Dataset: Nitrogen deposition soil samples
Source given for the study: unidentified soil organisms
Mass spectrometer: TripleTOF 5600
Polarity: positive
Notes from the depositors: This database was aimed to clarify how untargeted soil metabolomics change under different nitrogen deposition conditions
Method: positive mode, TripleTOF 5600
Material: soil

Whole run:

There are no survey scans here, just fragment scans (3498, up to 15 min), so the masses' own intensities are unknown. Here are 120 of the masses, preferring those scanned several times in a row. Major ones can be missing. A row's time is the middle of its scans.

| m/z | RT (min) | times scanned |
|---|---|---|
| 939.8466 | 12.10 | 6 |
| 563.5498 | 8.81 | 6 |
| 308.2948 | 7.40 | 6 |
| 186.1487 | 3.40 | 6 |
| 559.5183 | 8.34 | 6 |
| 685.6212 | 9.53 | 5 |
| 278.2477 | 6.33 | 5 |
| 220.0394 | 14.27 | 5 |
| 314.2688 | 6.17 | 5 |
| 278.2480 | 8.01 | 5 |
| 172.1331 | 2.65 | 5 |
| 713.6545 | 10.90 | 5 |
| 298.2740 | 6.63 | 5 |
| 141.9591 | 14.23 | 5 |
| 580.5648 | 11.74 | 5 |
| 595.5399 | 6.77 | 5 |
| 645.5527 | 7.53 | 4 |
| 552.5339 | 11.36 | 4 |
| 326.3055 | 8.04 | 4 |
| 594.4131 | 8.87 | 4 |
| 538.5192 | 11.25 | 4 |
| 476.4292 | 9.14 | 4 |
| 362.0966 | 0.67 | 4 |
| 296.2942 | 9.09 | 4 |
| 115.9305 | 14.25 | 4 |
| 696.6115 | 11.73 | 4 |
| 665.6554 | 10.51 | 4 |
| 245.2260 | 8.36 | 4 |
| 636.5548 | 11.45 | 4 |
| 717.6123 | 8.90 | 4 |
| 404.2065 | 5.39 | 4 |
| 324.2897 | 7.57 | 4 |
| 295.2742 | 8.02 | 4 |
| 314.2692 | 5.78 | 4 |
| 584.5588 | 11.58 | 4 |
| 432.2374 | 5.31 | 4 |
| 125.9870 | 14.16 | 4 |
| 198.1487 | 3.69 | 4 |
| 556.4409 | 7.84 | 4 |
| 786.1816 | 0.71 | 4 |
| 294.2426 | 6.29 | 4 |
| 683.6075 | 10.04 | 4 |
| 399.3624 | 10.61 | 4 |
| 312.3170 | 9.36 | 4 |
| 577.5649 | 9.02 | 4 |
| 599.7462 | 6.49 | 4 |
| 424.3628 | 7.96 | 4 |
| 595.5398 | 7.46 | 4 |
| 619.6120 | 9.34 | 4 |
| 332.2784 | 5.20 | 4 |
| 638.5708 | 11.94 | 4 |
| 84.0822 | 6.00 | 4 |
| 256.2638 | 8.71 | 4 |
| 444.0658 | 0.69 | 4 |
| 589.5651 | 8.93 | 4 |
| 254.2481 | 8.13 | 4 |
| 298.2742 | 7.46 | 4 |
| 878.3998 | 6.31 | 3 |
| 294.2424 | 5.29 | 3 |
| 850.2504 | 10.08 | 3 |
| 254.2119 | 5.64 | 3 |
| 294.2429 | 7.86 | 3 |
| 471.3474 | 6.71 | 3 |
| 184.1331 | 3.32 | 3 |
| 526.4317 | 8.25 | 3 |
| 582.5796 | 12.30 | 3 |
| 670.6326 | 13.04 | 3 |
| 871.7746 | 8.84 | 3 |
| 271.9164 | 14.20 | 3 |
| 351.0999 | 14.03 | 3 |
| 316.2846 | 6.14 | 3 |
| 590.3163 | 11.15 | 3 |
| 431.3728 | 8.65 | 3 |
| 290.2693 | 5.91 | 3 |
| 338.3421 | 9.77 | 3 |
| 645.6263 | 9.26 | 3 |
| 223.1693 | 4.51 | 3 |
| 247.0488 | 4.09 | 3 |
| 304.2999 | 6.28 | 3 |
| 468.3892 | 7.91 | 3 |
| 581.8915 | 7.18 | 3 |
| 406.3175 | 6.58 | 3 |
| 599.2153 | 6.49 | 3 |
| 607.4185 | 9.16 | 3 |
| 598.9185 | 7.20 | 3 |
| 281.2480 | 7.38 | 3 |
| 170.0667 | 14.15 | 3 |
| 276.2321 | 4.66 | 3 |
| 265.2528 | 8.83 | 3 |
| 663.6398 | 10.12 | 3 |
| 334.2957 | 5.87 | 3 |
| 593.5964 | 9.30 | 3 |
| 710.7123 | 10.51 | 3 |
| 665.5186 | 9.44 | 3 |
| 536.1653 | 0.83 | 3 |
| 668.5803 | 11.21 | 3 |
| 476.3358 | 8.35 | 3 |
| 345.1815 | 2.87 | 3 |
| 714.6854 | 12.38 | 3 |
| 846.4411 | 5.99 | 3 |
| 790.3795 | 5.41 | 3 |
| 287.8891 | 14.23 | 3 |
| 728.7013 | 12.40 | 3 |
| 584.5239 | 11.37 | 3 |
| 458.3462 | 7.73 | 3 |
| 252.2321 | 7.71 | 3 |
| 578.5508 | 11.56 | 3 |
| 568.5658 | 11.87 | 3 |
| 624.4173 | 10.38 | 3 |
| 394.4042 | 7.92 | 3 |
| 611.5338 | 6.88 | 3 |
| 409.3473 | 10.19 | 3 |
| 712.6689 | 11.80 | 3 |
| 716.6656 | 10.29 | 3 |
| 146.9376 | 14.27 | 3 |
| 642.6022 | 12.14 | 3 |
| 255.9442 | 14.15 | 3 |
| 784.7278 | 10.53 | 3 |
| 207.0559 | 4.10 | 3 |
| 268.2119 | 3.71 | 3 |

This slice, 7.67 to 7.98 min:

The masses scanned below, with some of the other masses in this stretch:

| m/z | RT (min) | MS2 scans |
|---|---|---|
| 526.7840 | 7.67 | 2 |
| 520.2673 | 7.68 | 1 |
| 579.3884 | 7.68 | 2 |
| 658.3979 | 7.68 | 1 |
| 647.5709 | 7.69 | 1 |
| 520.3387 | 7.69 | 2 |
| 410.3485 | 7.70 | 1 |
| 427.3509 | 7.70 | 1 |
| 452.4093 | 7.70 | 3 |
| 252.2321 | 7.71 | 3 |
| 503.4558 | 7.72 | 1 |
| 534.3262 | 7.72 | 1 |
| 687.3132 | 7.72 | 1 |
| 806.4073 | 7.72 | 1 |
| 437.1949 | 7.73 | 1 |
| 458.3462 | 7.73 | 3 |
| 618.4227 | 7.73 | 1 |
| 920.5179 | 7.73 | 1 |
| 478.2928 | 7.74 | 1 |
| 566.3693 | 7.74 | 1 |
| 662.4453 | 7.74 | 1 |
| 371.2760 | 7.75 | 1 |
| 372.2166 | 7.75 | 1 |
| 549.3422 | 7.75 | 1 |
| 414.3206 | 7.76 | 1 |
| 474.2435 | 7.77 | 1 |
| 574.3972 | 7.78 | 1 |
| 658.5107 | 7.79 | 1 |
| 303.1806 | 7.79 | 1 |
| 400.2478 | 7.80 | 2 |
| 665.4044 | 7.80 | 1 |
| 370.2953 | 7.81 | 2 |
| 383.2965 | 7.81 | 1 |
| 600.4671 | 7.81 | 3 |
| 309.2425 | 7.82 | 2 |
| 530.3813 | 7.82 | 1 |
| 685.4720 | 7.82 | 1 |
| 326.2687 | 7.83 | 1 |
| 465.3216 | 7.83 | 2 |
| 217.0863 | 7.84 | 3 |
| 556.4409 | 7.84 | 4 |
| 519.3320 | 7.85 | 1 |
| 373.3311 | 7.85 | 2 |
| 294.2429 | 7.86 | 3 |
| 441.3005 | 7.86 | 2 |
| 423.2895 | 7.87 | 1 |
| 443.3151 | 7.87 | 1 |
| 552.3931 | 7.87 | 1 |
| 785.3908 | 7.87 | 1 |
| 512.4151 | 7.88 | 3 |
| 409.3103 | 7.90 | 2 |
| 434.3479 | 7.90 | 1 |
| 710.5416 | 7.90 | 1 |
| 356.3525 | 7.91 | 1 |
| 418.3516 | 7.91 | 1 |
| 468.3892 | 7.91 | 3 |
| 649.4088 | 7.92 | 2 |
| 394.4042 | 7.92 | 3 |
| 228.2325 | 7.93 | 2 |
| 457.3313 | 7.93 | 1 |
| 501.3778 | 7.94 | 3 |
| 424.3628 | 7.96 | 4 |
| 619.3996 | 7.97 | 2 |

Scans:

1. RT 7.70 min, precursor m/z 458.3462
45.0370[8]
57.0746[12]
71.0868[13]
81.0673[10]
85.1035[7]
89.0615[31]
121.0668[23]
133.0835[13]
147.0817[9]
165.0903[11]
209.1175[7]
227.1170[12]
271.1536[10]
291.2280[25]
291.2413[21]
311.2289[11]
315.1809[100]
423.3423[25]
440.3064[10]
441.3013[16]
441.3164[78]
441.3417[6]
Best ion formula, uncertain: C25H48NO6+.

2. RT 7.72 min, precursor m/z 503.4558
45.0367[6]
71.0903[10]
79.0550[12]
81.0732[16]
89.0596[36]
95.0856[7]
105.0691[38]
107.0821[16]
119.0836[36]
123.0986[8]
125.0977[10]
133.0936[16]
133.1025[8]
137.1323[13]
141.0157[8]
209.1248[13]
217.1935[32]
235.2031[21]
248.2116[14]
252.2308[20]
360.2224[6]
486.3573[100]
Best ion formula, uncertain: C32H59N2O2+. Another ion of the same compound would help confirm this.

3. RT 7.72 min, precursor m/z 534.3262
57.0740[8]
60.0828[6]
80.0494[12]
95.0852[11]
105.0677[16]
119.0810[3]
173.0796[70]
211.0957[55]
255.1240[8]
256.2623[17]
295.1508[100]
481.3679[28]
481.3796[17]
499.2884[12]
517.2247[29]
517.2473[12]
Losses from the precursor: H2O + NH3 to 499.2884. Small ions: 80.0494 C5H6N+.

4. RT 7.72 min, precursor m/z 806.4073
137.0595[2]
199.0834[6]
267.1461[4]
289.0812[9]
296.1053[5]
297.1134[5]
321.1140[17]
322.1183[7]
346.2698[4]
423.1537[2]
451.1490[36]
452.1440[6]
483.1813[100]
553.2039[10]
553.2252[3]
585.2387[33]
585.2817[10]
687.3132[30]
Best ion formula, uncertain: C45H60NO12+.
Assigned peaks: 687.3132: C40H47O10+ (loss of C5H13NO2); 585.2817: C36H41O7+; 553.2039: C30H33O10+; 483.1813: C30H27O6+; 321.1140: C20H17O4+; 297.1134: C18H17O4+; 296.1053: C21H14NO+

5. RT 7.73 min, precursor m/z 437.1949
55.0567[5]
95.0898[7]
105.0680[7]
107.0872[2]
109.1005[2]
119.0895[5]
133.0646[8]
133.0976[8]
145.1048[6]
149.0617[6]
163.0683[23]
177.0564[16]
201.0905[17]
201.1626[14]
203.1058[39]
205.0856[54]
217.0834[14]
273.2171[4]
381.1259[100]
Best ion formula, uncertain: C26H29O6+.

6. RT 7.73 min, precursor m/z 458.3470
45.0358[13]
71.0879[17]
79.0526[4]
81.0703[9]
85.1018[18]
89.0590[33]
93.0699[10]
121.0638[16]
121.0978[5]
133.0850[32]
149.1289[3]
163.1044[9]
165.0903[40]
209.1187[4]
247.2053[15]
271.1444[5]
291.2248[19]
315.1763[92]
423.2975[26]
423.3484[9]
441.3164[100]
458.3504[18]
Ion formula C25H48NO6+; adduct and structure open. This scan alone may not settle the call.

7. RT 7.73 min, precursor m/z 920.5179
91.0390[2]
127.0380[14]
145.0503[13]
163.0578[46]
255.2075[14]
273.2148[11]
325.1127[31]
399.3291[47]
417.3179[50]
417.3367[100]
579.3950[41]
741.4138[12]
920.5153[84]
Ion formula C45H78NO18+; adduct and structure open.
Assigned peaks: 920.5153: C45H78NO18+ (precursor); 417.3367: C27H45O3+; 399.3291: C27H43O2+; 325.1127: C12H21O10+; 145.0503: C6H9O4+; 127.0380: C6H7O3+

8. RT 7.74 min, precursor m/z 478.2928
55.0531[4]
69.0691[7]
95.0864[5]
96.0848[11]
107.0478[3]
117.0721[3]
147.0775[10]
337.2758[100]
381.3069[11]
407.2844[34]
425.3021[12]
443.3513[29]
lysophosphatidylethanolamine; LPE 18:2; C23H44NO7P; [M+H]+.
Assigned peaks: 337.2758: C21H37O3+ (loss of C2H8NO4P); 95.0864: C7H11+; 69.0691: C5H9+; 55.0531: C4H7+

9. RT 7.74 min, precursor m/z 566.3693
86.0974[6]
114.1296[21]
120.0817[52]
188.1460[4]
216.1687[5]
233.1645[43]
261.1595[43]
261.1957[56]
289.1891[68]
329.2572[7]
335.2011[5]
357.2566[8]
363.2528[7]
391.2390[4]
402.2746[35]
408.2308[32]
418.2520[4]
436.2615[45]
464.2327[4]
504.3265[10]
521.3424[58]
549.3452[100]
Ion formula C32H48N5O4+; adduct and structure open. Class: Carboxylic acids and derivatives.
Assigned peaks: 549.3452: C32H45N4O4+ (loss of NH3); 504.3265: C31H42N3O3+ (loss of CH6N2O); 402.2746: C23H36N3O3+ (loss of C9H12N2O); 335.2011: C23H27O2+; 261.1957: C16H25N2O+; 261.1595: C15H21N2O2+; 233.1645: C14H21N2O+; 216.1687: C10H22N3O2+; 120.0817: C8H10N+; 86.0974: C5H12N+

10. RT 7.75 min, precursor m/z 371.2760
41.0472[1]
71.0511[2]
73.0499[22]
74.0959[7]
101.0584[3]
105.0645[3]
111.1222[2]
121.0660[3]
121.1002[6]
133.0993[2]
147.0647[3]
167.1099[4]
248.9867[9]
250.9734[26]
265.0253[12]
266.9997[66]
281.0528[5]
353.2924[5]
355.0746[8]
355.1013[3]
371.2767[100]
Reads as siloxane background ion. This scan alone may not settle the call.

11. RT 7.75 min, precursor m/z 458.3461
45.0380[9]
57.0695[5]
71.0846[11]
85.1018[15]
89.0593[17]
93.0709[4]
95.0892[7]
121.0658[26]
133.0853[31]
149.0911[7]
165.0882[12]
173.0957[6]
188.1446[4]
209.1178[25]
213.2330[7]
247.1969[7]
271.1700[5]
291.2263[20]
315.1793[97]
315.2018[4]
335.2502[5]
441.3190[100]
Tentatively CCCCCCC(C)(C)c1ccc(OCCOCCOCCOCCOCCO)cc1 or a related isomer (C25H44O6, [M+NH4]+). Class: Benzene and substituted derivatives.
Structure candidates for C25H44O6 [M+NH4]+, most likely first: CCCCCCC(C)(C)c1ccc(OCCOCCOCCOCCOCCO)cc1, p=39%; CCCCCCCCCc1ccc(OCCOCCOCCOCCOCCO)cc1, p=6%; CCC(C)CCC(CC)c1ccc(OCCOCCOCCOCCOCCO)cc1, p=4%; CCCCCC(C)(CC)c1ccc(OCCOCCOCCOCCOCCO)cc1, p=4%; none of these, p=47%
Assigned peaks: 441.3190: C25H45O6+ (loss of NH3); 315.1793: C16H27O6+ (loss of C9H21N); 209.1178: C12H17O3+; 188.1446: C13H18N+; 173.0957: C12H13O+; 121.0658: C8H9O+; 93.0709: C7H9+; 85.1018: C6H13+; 71.0846: C5H11+; 57.0695: C4H9+

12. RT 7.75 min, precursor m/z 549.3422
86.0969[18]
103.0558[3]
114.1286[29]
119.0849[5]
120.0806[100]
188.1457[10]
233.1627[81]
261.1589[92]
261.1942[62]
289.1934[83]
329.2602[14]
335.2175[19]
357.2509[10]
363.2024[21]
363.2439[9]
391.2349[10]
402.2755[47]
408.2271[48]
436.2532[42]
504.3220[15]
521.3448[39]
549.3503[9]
Ion C32H45N4O4+, likely [M+H]+ of C32H44N4O4; structure open. Class: Carboxylic acids and derivatives.
Assigned peaks: 521.3448: C31H45N4O3+ (loss of CO); 504.3220: C31H42N3O3+ (loss of CH3NO); 408.2271: C24H30N3O3+ (loss of C8H15NO); 363.2439: C24H31N2O+ (loss of C8H14N2O3); 363.2024: C18H27N4O4+ (loss of C14H18); 329.2602: C21H33N2O+; 261.1589: C15H21N2O2+; 120.0806: C8H10N+; 119.0849: C9H11+; 114.1286: C7H16N+; 86.0969: C5H12N+

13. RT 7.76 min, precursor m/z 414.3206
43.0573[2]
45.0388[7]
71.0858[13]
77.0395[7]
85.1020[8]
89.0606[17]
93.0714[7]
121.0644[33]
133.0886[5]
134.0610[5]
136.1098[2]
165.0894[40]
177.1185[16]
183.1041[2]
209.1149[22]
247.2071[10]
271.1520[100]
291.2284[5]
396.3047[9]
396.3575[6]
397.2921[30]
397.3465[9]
Ion C23H44NO5+, likely [M+NH4]+ of C23H40O5; structure open.
Structure candidates for C23H40O5 [M+NH4]+, most likely first: CCCCCCC(C)(C)c1ccc(OCCOCCOCCOCCO)cc1, p=34%; nonoxynol 4, CCCCCCCCCc1ccc(OCCOCCOCCOCCO)cc1, p=6%; none of these, p=60%
Assigned peaks: 397.2921: C23H41O5+ (loss of NH3); 271.1520: C14H23O5+ (loss of C9H21N); 165.0894: C10H13O2+; 121.0644: C8H9O+; 93.0714: C7H9+; 85.1020: C6H13+; 77.0395: C6H5+; 71.0858: C5H11+

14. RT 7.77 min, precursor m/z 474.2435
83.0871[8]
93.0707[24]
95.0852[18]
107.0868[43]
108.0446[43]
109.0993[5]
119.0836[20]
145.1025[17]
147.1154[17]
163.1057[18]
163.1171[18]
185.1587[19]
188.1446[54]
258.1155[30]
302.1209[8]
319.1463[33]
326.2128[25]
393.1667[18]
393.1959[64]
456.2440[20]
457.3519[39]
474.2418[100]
Small ions: 107.0868 C8H11+, 93.0707 C7H9+.

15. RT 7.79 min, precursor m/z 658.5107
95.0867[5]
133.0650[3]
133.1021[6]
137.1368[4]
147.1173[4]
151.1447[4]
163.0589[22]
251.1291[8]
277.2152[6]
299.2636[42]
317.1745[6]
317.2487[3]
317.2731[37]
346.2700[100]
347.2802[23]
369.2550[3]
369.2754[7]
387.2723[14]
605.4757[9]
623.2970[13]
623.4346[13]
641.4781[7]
Ion formula C33H72NO11+; adduct and structure open. This scan alone may not settle the call.
Assigned peaks: 641.4781: C33H69O11+ (loss of NH3); 347.2802: C19H39O5+; 317.1745: C19H25O4+; 277.2152: C18H29O2+; 251.1291: C14H19O4+; 163.0589: C6H11O5+; 147.1173: C11H15+; 133.1021: C10H13+; 95.0867: C7H11+

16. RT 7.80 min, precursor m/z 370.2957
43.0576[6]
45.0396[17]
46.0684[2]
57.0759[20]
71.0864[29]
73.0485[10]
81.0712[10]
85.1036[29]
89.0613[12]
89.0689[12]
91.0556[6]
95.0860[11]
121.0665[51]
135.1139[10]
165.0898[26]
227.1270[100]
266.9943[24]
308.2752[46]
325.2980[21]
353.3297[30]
Ion formula C21H40NO4+; adduct and structure open.

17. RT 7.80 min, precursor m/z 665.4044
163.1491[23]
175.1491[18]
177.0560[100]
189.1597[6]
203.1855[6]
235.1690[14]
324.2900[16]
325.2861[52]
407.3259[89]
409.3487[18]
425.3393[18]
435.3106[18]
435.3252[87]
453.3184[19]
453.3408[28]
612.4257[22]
Ion C40H57O8+, likely [M+H]+ of C40H56O8; structure open.
Structure candidates for C40H56O8 [M+H]+, most likely first: 3-O-trans-Feruloyleuscaphic acid, COc1cc(C=CC(=O)OC2C(O)CC3(C)C(CCC4(C)C3CC=C3C5C(C(=O)O)(CCC(C)C5(C)O)CCC34C)C2(C)C)ccc1O, p=35%; COc1ccc(C=CC(=O)OC2C(O)CC3(C)C(CCC4(C)C3CC=C3C5C(C)C(C)CC(C(=O)O)C5C(O)CC34C)C2(C)C)cc1O, p=15%; none of these, p=50%
Assigned peaks: 435.3252: C30H43O2+; 435.3106: C26H43O5+; 425.3393: C29H45O2+; 409.3487: C29H45O+; 325.2861: C24H37+; 235.1690: C15H23O2+; 177.0560: C10H9O3+; 175.1491: C13H19+; 163.1491: C12H19+

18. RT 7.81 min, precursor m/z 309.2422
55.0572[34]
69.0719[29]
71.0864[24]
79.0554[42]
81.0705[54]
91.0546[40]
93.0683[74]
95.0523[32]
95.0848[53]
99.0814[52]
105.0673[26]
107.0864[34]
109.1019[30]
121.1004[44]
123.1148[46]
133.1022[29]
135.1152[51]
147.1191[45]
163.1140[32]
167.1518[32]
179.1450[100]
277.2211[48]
Ion formula C19H33O3+; adduct and structure open. This scan alone may not settle the call.

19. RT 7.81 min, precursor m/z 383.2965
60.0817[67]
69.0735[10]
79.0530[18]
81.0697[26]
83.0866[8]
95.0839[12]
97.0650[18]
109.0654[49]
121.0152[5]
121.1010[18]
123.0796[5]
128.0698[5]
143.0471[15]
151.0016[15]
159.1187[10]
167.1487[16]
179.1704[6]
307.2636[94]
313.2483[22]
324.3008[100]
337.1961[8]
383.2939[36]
Best ion formula, uncertain: C26H39O2+. This scan alone may not settle the call.

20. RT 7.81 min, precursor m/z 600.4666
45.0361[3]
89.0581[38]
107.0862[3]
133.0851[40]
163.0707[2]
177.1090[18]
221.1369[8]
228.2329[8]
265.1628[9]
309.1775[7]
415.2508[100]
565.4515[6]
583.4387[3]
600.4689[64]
[M+NH4]+ of C30H62O10; probably Polidocanol, CCCCCCCCCCCCOCCOCCOCCOCCOCCOCCOCCOCCOCCO or a near isomer.
Assigned peaks: 600.4689: C30H66NO10+ (precursor); 415.2508: C18H39O10+ (loss of C12H27N); 265.1628: C12H25O6+; 228.2329: C14H30NO+; 221.1369: C10H21O5+; 133.0851: C6H13O3+

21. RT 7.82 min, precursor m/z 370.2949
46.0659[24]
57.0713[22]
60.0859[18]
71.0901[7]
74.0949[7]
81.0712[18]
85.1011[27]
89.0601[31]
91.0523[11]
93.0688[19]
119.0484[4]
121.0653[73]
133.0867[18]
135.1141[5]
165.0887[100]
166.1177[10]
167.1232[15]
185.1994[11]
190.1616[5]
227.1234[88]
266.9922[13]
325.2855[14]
Ion formula C21H40NO4+; adduct and structure open. This scan alone may not settle the call. Some main peaks are unassigned, so the spectrum may be mixed.

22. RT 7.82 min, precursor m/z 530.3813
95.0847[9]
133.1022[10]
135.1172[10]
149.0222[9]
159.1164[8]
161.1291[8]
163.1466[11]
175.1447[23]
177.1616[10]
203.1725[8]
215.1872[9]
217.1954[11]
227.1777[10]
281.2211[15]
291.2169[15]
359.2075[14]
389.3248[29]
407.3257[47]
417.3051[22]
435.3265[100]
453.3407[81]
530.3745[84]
Small ions: 135.1172 C10H15+, 133.1022 C10H13+.

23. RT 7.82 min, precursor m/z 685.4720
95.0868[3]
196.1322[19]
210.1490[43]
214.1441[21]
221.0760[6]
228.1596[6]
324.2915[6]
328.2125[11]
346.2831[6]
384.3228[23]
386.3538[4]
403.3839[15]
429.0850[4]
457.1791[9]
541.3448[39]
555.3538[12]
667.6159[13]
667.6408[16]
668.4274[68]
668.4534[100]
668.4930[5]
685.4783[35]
[M+NH4]+ of C35H61N3O9; probably Enniatin A1, CCC(C)C1C(=O)OC(C(C)C)C(=O)N(C)C(C(C)CC)C(=O)OC(C(C)C)C(=O)N(C)C(C(C)C)C(=O)OC(C(C)C)C(=O)N1C or a near isomer. Class: Peptidomimetics.
Structure candidates for C35H61N3O9 [M+NH4]+, most likely first: Enniatin A1, CCC(C)C1C(=O)OC(C(C)C)C(=O)N(C)C(C(C)CC)C(=O)OC(C(C)C)C(=O)N(C)C(C(C)C)C(=O)OC(C(C)C)C(=O)N1C, p=7%; CCC(C)C1OC(=O)C(C(C)C)N(C)C(=O)C(C(C)C)OC(=O)C(CC(C)C)N(C)C(=O)C(C(C)C)OC(=O)C(C(C)C)N(C)C1=O, p=6%; CCC(C)C1C(=O)OC(C(C)C)C(=O)N(C)C(CC(C)C)C(=O)OC(C(C)C)C(=O)N(C)C(C(C)C)C(=O)OC(C(C)C)C(=O)N1C, p=3%; none of these, p=84%
Assigned peaks: 685.4783: C35H65N4O9+ (precursor); 668.4534: C35H62N3O9+ (loss of NH3); 555.3538: C30H51O9+ (loss of C5H14N4); 541.3448: C28H49N2O8+ (loss of C7H16N2O); 386.3538: C25H44N3+; 346.2831: C21H36N3O+; 328.2125: C17H30NO5+; 324.2915: C20H38NO2+; 228.1596: C12H22NO3+; 221.0760: C7H13N2O6+; 214.1441: C11H20NO3+; 210.1490: C12H20NO2+; 196.1322: C11H18NO2+

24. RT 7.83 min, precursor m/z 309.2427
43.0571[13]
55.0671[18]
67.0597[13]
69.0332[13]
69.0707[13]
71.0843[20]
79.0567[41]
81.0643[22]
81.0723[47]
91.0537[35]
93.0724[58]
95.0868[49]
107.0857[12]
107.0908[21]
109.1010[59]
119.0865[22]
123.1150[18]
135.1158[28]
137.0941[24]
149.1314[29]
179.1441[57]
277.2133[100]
Ion C19H33O3+, likely [M+H]+ of C19H32O3; structure open.

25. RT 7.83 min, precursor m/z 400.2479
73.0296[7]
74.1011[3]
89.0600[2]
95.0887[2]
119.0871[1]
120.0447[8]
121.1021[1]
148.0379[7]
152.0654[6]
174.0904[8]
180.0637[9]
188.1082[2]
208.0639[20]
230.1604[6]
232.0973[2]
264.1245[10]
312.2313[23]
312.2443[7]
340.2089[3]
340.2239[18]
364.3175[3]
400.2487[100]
Small ions: 121.1021 C9H13+, 89.0600 C4H9O2+, 73.0296 C3H5O2+.

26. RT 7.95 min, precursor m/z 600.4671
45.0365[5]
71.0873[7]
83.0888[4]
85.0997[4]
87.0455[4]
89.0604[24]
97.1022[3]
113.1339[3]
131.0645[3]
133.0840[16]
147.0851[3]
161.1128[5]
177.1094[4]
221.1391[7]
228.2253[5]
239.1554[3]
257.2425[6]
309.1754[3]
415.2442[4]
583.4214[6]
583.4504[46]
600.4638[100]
Ion formula C30H66NO10+; adduct and structure open. This scan alone may not settle the call.

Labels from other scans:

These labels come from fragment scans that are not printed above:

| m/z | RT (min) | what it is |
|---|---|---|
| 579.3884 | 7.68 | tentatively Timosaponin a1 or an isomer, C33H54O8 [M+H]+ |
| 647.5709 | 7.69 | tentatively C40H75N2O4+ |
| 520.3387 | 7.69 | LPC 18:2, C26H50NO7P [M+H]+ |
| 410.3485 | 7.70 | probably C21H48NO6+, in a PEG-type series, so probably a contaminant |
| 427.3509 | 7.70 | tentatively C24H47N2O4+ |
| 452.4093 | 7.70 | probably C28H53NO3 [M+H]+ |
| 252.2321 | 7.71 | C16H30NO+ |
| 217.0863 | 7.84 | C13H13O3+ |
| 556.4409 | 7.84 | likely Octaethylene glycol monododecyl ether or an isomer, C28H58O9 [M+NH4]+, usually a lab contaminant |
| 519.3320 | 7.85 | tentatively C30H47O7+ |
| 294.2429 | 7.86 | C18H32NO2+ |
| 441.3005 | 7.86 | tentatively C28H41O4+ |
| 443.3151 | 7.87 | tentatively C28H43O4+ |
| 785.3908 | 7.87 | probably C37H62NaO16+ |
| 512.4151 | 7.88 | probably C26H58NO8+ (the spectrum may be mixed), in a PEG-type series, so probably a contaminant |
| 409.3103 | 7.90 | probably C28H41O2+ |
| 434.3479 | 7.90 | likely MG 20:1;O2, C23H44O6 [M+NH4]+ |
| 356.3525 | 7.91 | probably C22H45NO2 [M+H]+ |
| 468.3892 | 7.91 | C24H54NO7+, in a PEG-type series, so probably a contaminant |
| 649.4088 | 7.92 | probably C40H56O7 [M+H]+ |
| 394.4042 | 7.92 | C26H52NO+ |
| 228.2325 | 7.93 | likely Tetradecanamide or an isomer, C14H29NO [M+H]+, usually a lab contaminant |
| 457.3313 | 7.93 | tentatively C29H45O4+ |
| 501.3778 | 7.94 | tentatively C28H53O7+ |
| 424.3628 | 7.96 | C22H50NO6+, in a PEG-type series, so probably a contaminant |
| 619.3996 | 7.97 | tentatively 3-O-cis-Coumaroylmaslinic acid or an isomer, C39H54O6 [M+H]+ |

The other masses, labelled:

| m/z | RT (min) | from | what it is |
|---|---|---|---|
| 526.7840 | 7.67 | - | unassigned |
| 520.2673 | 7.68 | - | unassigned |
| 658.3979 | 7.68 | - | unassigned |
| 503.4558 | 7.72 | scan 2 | tentatively C32H59N2O2+ |
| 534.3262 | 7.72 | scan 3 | unassigned |
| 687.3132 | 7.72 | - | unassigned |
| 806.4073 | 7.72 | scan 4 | tentatively C45H60NO12+ |
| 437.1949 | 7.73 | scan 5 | tentatively C26H29O6+ |
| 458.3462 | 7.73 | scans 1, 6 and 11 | tentatively CCCCCCC(C)(C)c1ccc(OCCOCCOCCOCCOCCO)cc1 or an isomer, C25H44O6 [M+NH4]+, usually a lab contaminant |
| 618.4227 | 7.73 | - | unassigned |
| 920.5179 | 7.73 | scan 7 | C45H78NO18+ |
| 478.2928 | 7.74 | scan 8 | LPE 18:2, C23H44NO7P [M+H]+ |
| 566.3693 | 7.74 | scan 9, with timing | probably [M+NH4]+ of the molecule that gives 549.3422 (C32H44N4O4) |
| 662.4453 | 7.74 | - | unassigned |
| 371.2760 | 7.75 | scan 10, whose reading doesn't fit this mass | unassigned |
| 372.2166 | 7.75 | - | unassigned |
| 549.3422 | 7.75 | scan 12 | probably C32H44N4O4 [M+H]+ |
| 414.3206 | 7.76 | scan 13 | probably C23H40O5 [M+NH4]+ |
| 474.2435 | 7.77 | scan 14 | unassigned |
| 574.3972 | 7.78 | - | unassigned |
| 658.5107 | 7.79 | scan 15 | probably C33H72NO11+ |
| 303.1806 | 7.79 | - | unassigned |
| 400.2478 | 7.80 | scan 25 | unassigned |
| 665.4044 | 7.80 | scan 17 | probably C40H56O8 [M+H]+ |
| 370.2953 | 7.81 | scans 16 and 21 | probably C21H40NO4+ |
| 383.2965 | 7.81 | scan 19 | tentatively C26H39O2+ |
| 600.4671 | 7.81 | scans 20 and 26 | likely Polidocanol or an isomer, C30H62O10 [M+NH4]+, usually a lab contaminant |
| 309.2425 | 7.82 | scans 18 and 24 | probably C19H32O3 [M+H]+ |
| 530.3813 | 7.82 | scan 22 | unassigned |
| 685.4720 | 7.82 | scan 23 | likely Enniatin A1 or an isomer, C35H61N3O9 [M+NH4]+ |
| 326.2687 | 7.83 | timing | probably [M+NH4]+ of the molecule that gives 309.2425 (C19H32O3) |
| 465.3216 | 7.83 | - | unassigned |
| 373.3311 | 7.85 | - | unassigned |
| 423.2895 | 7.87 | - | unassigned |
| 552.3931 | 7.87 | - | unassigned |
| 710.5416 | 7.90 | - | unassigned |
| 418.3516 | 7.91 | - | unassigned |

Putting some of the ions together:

- At 7.75 min, 2 masses probably come from one molecule, C32H44N4O4: 549.3422 [M+H]+ and 566.3693 [M+NH4]+.
- At 7.82 min, 2 masses probably come from one molecule, C19H32O3: 309.2425 [M+H]+ and 326.2687 [M+NH4]+.